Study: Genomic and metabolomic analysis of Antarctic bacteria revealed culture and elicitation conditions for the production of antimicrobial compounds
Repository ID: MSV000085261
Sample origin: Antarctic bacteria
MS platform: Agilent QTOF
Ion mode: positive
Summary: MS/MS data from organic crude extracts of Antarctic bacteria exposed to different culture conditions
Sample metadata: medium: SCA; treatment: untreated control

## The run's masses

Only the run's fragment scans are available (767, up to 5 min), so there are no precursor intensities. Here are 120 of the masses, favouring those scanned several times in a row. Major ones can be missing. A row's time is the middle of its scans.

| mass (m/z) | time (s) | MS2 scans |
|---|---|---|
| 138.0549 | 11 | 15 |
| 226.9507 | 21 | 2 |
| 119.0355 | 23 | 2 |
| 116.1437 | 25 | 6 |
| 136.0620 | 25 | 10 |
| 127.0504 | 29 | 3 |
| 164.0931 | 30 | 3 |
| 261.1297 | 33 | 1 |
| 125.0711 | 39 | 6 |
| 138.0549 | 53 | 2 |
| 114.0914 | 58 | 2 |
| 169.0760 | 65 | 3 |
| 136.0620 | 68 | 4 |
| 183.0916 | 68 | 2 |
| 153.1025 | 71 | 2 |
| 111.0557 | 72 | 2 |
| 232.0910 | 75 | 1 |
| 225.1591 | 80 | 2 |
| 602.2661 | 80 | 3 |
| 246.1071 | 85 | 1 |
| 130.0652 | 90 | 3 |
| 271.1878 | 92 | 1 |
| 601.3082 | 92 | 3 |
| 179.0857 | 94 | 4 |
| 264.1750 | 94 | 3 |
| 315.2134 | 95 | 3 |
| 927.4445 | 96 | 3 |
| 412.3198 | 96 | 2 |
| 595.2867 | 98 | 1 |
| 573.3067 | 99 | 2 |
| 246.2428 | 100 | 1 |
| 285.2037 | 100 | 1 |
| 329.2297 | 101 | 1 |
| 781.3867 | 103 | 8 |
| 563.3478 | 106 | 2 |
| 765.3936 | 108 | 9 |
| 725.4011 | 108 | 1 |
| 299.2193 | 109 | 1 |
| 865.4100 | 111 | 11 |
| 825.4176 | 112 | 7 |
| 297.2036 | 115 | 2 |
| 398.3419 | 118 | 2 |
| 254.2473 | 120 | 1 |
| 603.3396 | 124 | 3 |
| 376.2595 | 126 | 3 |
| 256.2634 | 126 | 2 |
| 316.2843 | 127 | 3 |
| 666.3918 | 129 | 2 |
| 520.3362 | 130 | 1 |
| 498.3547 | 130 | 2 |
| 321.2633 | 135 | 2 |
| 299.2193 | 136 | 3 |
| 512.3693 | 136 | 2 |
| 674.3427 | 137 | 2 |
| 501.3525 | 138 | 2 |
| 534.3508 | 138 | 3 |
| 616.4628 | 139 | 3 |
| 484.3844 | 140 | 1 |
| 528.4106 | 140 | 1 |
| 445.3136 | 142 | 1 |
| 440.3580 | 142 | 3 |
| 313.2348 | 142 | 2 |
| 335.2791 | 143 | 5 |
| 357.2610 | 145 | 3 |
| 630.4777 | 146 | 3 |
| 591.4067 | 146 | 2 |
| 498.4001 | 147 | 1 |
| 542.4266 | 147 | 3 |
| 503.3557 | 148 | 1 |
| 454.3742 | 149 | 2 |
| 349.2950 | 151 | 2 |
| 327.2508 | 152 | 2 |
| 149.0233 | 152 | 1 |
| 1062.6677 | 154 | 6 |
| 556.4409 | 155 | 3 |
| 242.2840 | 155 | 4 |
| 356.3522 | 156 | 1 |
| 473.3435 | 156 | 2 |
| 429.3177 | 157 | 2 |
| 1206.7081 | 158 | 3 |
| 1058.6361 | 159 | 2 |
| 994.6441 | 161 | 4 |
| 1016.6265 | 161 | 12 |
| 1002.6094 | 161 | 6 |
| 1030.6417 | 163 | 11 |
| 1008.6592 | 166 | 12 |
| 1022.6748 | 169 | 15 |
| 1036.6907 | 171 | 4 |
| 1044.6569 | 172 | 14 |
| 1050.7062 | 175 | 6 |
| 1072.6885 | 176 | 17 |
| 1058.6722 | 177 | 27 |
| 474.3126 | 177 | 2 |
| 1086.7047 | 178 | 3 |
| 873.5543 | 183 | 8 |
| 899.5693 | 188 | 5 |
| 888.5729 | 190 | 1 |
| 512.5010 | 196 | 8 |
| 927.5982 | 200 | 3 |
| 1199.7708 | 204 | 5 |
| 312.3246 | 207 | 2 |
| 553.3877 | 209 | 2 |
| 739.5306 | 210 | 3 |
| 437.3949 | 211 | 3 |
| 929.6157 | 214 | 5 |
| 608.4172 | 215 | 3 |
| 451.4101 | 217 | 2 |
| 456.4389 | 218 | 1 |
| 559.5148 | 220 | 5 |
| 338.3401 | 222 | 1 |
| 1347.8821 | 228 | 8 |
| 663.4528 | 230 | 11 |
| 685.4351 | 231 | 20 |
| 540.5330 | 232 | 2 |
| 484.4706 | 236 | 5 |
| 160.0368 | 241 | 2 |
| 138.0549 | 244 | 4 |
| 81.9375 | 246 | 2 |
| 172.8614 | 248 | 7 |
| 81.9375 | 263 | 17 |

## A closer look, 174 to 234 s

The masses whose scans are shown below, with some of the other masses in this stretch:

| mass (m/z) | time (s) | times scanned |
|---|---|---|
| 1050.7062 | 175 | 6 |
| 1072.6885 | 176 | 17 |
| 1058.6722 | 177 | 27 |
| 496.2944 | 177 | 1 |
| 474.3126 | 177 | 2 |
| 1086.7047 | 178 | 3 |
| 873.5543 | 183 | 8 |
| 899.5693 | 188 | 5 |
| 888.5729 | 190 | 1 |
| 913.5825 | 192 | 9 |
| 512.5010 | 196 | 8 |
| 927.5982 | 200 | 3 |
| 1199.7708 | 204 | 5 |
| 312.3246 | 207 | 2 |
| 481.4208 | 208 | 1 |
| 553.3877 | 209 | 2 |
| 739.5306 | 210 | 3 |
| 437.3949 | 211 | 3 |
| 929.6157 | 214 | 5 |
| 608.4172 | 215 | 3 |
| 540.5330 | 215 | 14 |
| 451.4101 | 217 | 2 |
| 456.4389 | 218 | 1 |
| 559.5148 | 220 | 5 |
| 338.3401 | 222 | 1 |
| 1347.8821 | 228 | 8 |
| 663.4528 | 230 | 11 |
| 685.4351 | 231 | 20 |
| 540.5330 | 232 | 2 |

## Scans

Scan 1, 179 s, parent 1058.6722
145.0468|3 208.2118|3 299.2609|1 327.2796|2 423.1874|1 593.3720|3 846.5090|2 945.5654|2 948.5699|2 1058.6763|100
Best ion formula, uncertain: C53H93N7NaO13+.
Assigned peaks: 1058.6763 C53H93N7NaO13+ (precursor); 327.2796 C22H35N2+

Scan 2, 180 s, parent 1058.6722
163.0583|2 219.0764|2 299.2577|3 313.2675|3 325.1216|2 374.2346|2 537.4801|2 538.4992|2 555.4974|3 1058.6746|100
Best ion formula, uncertain: C53H93N7NaO13+.
Assigned peaks: 1058.6746 C53H93N7NaO13+ (precursor); 299.2577 C18H35O3+

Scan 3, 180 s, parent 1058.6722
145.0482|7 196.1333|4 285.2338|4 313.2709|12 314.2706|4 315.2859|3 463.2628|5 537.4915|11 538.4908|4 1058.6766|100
[M+Na]+ of C53H93N7O13; a weak lead is Surfactin C, CC(C)CCCCCCCCCC1CC(O)=NC(CCC(=O)O)C(O)=NC(CC(C)C)C(O)=NC(CC(C)C)C(O)=NC(C(C)C)C(O)=NC(CC(=O)O)C(O)=NC(CC(C)C)C(O)=NC(CC(C)C)C(=O)O1 or something close to it.
Assigned peaks: 1058.6766 C53H93N7NaO13+ (precursor); 196.1333 C11H18NO2+
Candidates for C53H93N7O13 [M+Na]+, with the chance of each: 35% Surfactin C, CC(C)CCCCCCCCCC1CC(O)=NC(CCC(=O)O)C(O)=NC(CC(C)C)C(O)=NC(CC(C)C)C(O)=NC(C(C)C)C(O)=NC(CC(=O)O)C(O)=NC(CC(C)C)C(O)=NC(CC(C)C)C(=O)O1; 65% something else

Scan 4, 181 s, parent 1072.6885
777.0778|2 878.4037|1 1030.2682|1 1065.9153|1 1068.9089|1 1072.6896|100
Best ion formula, uncertain: C54H95N7NaO13+. A better scan would help confirm this.

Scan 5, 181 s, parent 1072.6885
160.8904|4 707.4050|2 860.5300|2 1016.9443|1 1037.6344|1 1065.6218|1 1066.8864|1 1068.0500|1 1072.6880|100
Best ion formula, uncertain: C54H95N7NaO13+. A better scan would help confirm this.

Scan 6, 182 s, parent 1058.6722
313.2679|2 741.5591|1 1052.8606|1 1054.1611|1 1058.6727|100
[M+Na]+ of C53H93N7O13; a weak lead is Surfactin C, CC(C)CCCCCCCCCC1CC(O)=NC(CCC(=O)O)C(O)=NC(CC(C)C)C(O)=NC(CC(C)C)C(O)=NC(C(C)C)C(O)=NC(CC(=O)O)C(O)=NC(CC(C)C)C(O)=NC(CC(C)C)C(=O)O1 or something close to it.
Candidates for C53H93N7O13 [M+Na]+, with the chance of each: 41% Surfactin C, CC(C)CCCCCCCCCC1CC(O)=NC(CCC(=O)O)C(O)=NC(CC(C)C)C(O)=NC(CC(C)C)C(O)=NC(C(C)C)C(O)=NC(CC(=O)O)C(O)=NC(CC(C)C)C(O)=NC(CC(C)C)C(=O)O1; 59% something else

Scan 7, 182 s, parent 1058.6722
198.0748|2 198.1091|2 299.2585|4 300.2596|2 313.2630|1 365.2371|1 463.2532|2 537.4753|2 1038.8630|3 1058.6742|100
[M+Na]+ of C53H93N7O13; a weak lead is Surfactin C, CC(C)CCCCCCCCCC1CC(O)=NC(CCC(=O)O)C(O)=NC(CC(C)C)C(O)=NC(CC(C)C)C(O)=NC(C(C)C)C(O)=NC(CC(=O)O)C(O)=NC(CC(C)C)C(O)=NC(CC(C)C)C(=O)O1 or something close to it. Likely class: Peptidomimetics.
Assigned peaks: 1058.6742 C53H93N7NaO13+ (precursor); 299.2585 C18H35O3+
Candidates for C53H93N7O13 [M+Na]+, with the chance of each: 39% Surfactin C, CC(C)CCCCCCCCCC1CC(O)=NC(CCC(=O)O)C(O)=NC(CC(C)C)C(O)=NC(CC(C)C)C(O)=NC(C(C)C)C(O)=NC(CC(=O)O)C(O)=NC(CC(C)C)C(O)=NC(CC(C)C)C(=O)O1; 61% something else

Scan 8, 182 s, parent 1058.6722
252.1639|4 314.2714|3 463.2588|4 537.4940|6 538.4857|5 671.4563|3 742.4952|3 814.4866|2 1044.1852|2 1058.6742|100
Best ion formula, uncertain: C53H93N7NaO13+.
Assigned peaks: 1058.6742 C53H93N7NaO13+ (precursor); 252.1639 C8H22N5O4+

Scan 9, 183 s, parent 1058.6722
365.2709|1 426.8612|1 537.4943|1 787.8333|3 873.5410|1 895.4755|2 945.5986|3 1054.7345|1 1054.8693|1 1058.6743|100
[M+Na]+ of C53H93N7O13; a weak lead is Surfactin C, CC(C)CCCCCCCCCC1CC(O)=NC(CCC(=O)O)C(O)=NC(CC(C)C)C(O)=NC(CC(C)C)C(O)=NC(C(C)C)C(O)=NC(CC(=O)O)C(O)=NC(CC(C)C)C(O)=NC(CC(C)C)C(=O)O1 or something close to it.

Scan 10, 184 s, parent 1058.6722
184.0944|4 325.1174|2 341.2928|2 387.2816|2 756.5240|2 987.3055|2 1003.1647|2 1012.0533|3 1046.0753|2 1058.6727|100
Best ion formula, uncertain: C53H93N7NaO13+. A better scan would help confirm this.

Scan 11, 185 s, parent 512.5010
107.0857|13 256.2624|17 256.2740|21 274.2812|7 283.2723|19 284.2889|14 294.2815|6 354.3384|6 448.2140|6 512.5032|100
Best ion formula, uncertain: C32H66NO3+. A better scan would help confirm this.

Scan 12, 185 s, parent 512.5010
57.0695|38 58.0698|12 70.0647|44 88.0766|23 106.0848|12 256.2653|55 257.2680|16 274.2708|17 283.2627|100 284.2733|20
Best ion formula, uncertain: C32H66NO3+. A better scan would help confirm this.
Assigned peaks: 283.2627 C18H35O2+; 274.2708 C16H36NO2+; 106.0848 C4H12NO2+; 88.0766 C4H10NO+; 70.0647 C4H8N+; 57.0695 C4H9+

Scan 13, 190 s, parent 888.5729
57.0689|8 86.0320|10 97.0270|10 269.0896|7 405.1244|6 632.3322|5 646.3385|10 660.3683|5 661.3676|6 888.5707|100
By mass alone: 57.0689 C4H9+.

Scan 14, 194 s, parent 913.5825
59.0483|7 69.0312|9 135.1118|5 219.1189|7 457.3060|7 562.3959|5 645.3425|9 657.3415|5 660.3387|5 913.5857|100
By mass alone: 59.0483 C3H7O+.

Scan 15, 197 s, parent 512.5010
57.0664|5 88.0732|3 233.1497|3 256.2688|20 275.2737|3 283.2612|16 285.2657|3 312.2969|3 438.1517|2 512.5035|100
Best ion formula, uncertain: C32H66NO3+. A better scan would help confirm this.

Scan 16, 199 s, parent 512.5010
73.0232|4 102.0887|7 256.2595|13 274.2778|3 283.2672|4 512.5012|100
Best ion formula, uncertain: C32H66NO3+.

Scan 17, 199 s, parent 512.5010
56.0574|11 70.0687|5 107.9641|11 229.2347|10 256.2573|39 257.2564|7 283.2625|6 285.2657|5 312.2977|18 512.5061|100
Best ion formula, uncertain: C32H66NO3+. A better scan would help confirm this.

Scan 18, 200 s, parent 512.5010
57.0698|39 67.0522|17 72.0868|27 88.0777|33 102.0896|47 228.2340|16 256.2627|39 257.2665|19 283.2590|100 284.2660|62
Best ion formula, uncertain: C32H66NO3+. A better scan would help confirm this. Some main peaks are unassigned, so the spectrum may be mixed.

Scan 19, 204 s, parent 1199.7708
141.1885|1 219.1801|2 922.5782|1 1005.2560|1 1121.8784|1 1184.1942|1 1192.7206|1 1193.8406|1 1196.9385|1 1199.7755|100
Best ion formula, uncertain: C73H108NaO12+. A better scan would help confirm this.

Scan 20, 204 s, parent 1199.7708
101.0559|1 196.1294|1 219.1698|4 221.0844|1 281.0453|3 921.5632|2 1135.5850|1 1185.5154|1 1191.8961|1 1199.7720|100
[M+Na]+ of C73H108O12, probably Antioxidant 1010, CC(C)(C)c1cc(CCC(=O)OCC(COC(=O)CCc2cc(C(C)(C)C)c(O)c(C(C)(C)C)c2)(COC(=O)CCc2cc(C(C)(C)C)c(O)c(C(C)(C)C)c2)COC(=O)CCc2cc(C(C)(C)C)c(O)c(C(C)(C)C)c2)cc(C(C)(C)C)c1O. A better scan would help confirm this.
Assigned peaks: 1199.7720 C73H108NaO12+ (precursor); 219.1698 C13H24NaO+
Candidates for C73H108O12 [M+Na]+, with the chance of each: 86% Antioxidant 1010, CC(C)(C)c1cc(CCC(=O)OCC(COC(=O)CCc2cc(C(C)(C)C)c(O)c(C(C)(C)C)c2)(COC(=O)CCc2cc(C(C)(C)C)c(O)c(C(C)(C)C)c2)COC(=O)CCc2cc(C(C)(C)C)c(O)c(C(C)(C)C)c2)cc(C(C)(C)C)c1O; 14% something else

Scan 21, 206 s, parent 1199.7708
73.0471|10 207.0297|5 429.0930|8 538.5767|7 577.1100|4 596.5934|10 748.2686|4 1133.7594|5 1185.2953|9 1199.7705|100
Composition C73H108NaO12+; not identified further. A better scan would help confirm this.

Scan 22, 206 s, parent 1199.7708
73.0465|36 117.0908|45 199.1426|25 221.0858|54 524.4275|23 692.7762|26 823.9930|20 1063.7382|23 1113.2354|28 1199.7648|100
Composition C73H108NaO12+; not identified further. A better scan would help confirm this.

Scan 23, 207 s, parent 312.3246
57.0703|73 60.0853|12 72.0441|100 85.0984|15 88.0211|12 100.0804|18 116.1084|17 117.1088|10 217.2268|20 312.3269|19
Best ion formula, uncertain: C20H42NO+.
Assigned peaks: 312.3269 C20H42NO+ (precursor); 72.0441 C3H6NO+; 57.0703 C4H9+
Candidates for C20H41NO [M+H]+, with the chance of each: 4% Icosanamide, CCCCCCCCCCCCCCCCCCCC(N)=O; 3% N,N-dimethyloctadecanamide, CCCCCCCCCCCCCCCCCC(=O)N(C)C; 3% N-ethyl-7-methyl-2-(3-methylhexyl)decanamide, CCCC(C)CCCCC(CCC(C)CCC)C(=O)NCC; 90% something else

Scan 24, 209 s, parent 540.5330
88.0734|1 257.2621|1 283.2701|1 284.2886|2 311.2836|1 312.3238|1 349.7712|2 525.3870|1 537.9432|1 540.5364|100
Best ion formula, uncertain: C34H70NO3+.

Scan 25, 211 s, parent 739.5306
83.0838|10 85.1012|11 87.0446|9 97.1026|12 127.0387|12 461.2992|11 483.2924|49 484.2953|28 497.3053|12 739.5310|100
By mass alone: 87.0446 C4H7O2+, 85.1012 C6H13+, 83.0838 C6H11+.

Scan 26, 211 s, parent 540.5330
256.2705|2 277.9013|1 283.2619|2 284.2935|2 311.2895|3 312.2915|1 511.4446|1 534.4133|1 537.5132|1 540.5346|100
Composition C34H70NO3+; not identified further. A better scan would help confirm this.

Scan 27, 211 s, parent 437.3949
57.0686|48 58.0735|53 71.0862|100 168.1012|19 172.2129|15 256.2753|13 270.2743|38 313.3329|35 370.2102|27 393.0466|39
By mass alone: 71.0862 C5H11+, 57.0686 C4H9+.

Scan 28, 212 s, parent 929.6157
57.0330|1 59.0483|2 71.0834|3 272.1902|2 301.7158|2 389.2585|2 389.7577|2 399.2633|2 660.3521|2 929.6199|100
By mass alone: 59.0483 C3H7O+, 57.0330 C3H5O+.

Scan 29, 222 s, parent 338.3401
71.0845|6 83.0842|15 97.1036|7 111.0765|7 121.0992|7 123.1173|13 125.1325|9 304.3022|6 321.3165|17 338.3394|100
Composition C22H44NO+; not identified further.
Assigned peaks: 338.3394 C22H44NO+ (precursor); 321.3165 C22H41O+ (NH3 lost); 125.1325 C9H17+; 123.1173 C9H15+; 121.0992 C9H13+; 83.0842 C6H11+; 71.0845 C5H11+

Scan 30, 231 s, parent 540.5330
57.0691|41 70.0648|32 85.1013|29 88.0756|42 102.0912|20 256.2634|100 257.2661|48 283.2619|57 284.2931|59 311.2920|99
Composition C34H70NO3+; not identified further.
Assigned peaks: 311.2920 C20H39O2+; 284.2931 C18H38NO+; 283.2619 C18H35O2+; 256.2634 C16H34NO+; 102.0912 C5H12NO+; 88.0756 C4H10NO+; 85.1013 C6H13+; 70.0648 C4H8N+; 57.0691 C4H9+

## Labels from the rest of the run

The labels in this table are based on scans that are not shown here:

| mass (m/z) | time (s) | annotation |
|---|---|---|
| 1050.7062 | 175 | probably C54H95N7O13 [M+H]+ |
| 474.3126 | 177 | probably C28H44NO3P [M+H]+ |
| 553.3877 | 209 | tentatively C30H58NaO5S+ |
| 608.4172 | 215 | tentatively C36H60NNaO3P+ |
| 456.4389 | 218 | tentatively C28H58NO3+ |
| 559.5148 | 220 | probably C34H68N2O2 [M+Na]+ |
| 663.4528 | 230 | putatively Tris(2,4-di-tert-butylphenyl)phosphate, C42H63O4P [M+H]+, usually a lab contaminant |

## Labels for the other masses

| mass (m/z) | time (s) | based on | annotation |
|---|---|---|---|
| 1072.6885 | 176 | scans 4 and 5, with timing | probably [M+Na]+ of the molecule that gives 1050.7062 (C54H95N7O13) |
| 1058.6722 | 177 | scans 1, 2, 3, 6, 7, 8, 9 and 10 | tentatively Surfactin C or an isomer, C53H93N7O13 [M+Na]+ |
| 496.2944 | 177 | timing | probably [M+Na]+ of the molecule that gives 474.3126 (C28H44NO3P) |
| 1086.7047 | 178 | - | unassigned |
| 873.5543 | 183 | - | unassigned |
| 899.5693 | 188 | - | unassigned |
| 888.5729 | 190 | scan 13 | unassigned |
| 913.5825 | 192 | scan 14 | unassigned |
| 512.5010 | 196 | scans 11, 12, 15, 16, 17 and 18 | tentatively C32H66NO3+ |
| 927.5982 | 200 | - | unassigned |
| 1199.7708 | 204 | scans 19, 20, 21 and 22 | likely Antioxidant 1010, C73H108O12 [M+Na]+, usually a lab contaminant |
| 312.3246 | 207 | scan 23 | tentatively C20H42NO+ |
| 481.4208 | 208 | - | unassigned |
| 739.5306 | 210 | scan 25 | unassigned |
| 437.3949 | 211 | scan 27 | unassigned |
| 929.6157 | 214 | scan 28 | unassigned |
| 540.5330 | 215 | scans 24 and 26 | tentatively C34H70NO3+ |
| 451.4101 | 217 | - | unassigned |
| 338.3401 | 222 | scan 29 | C22H44NO+ |
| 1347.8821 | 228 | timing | probably [2M+Na]+ of the molecule that gives 663.4528 (putatively Tris(2,4-di-tert-butylphenyl)phosphate), usually a lab contaminant |
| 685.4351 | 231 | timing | probably [M+Na]+ of the molecule that gives 663.4528 (putatively Tris(2,4-di-tert-butylphenyl)phosphate), usually a lab contaminant |
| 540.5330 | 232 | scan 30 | C34H70NO3+ |

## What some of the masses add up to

- At 175 s, 2 masses probably come from one molecule, C54H95N7O13: 1050.7062 [M+H]+ and 1072.6885 [M+Na]+.
- At 177 s, 2 masses probably come from one molecule, C28H44NO3P: 474.3126 [M+H]+ and 496.2944 [M+Na]+.
- At 230 s, 3 masses probably come from one molecule, putatively Tris(2,4-di-tert-butylphenyl)phosphate (C42H63O4P), usually a lab contaminant: 663.4528 [M+H]+, 685.4351 [M+Na]+ and 1347.8821 [2M+Na]+.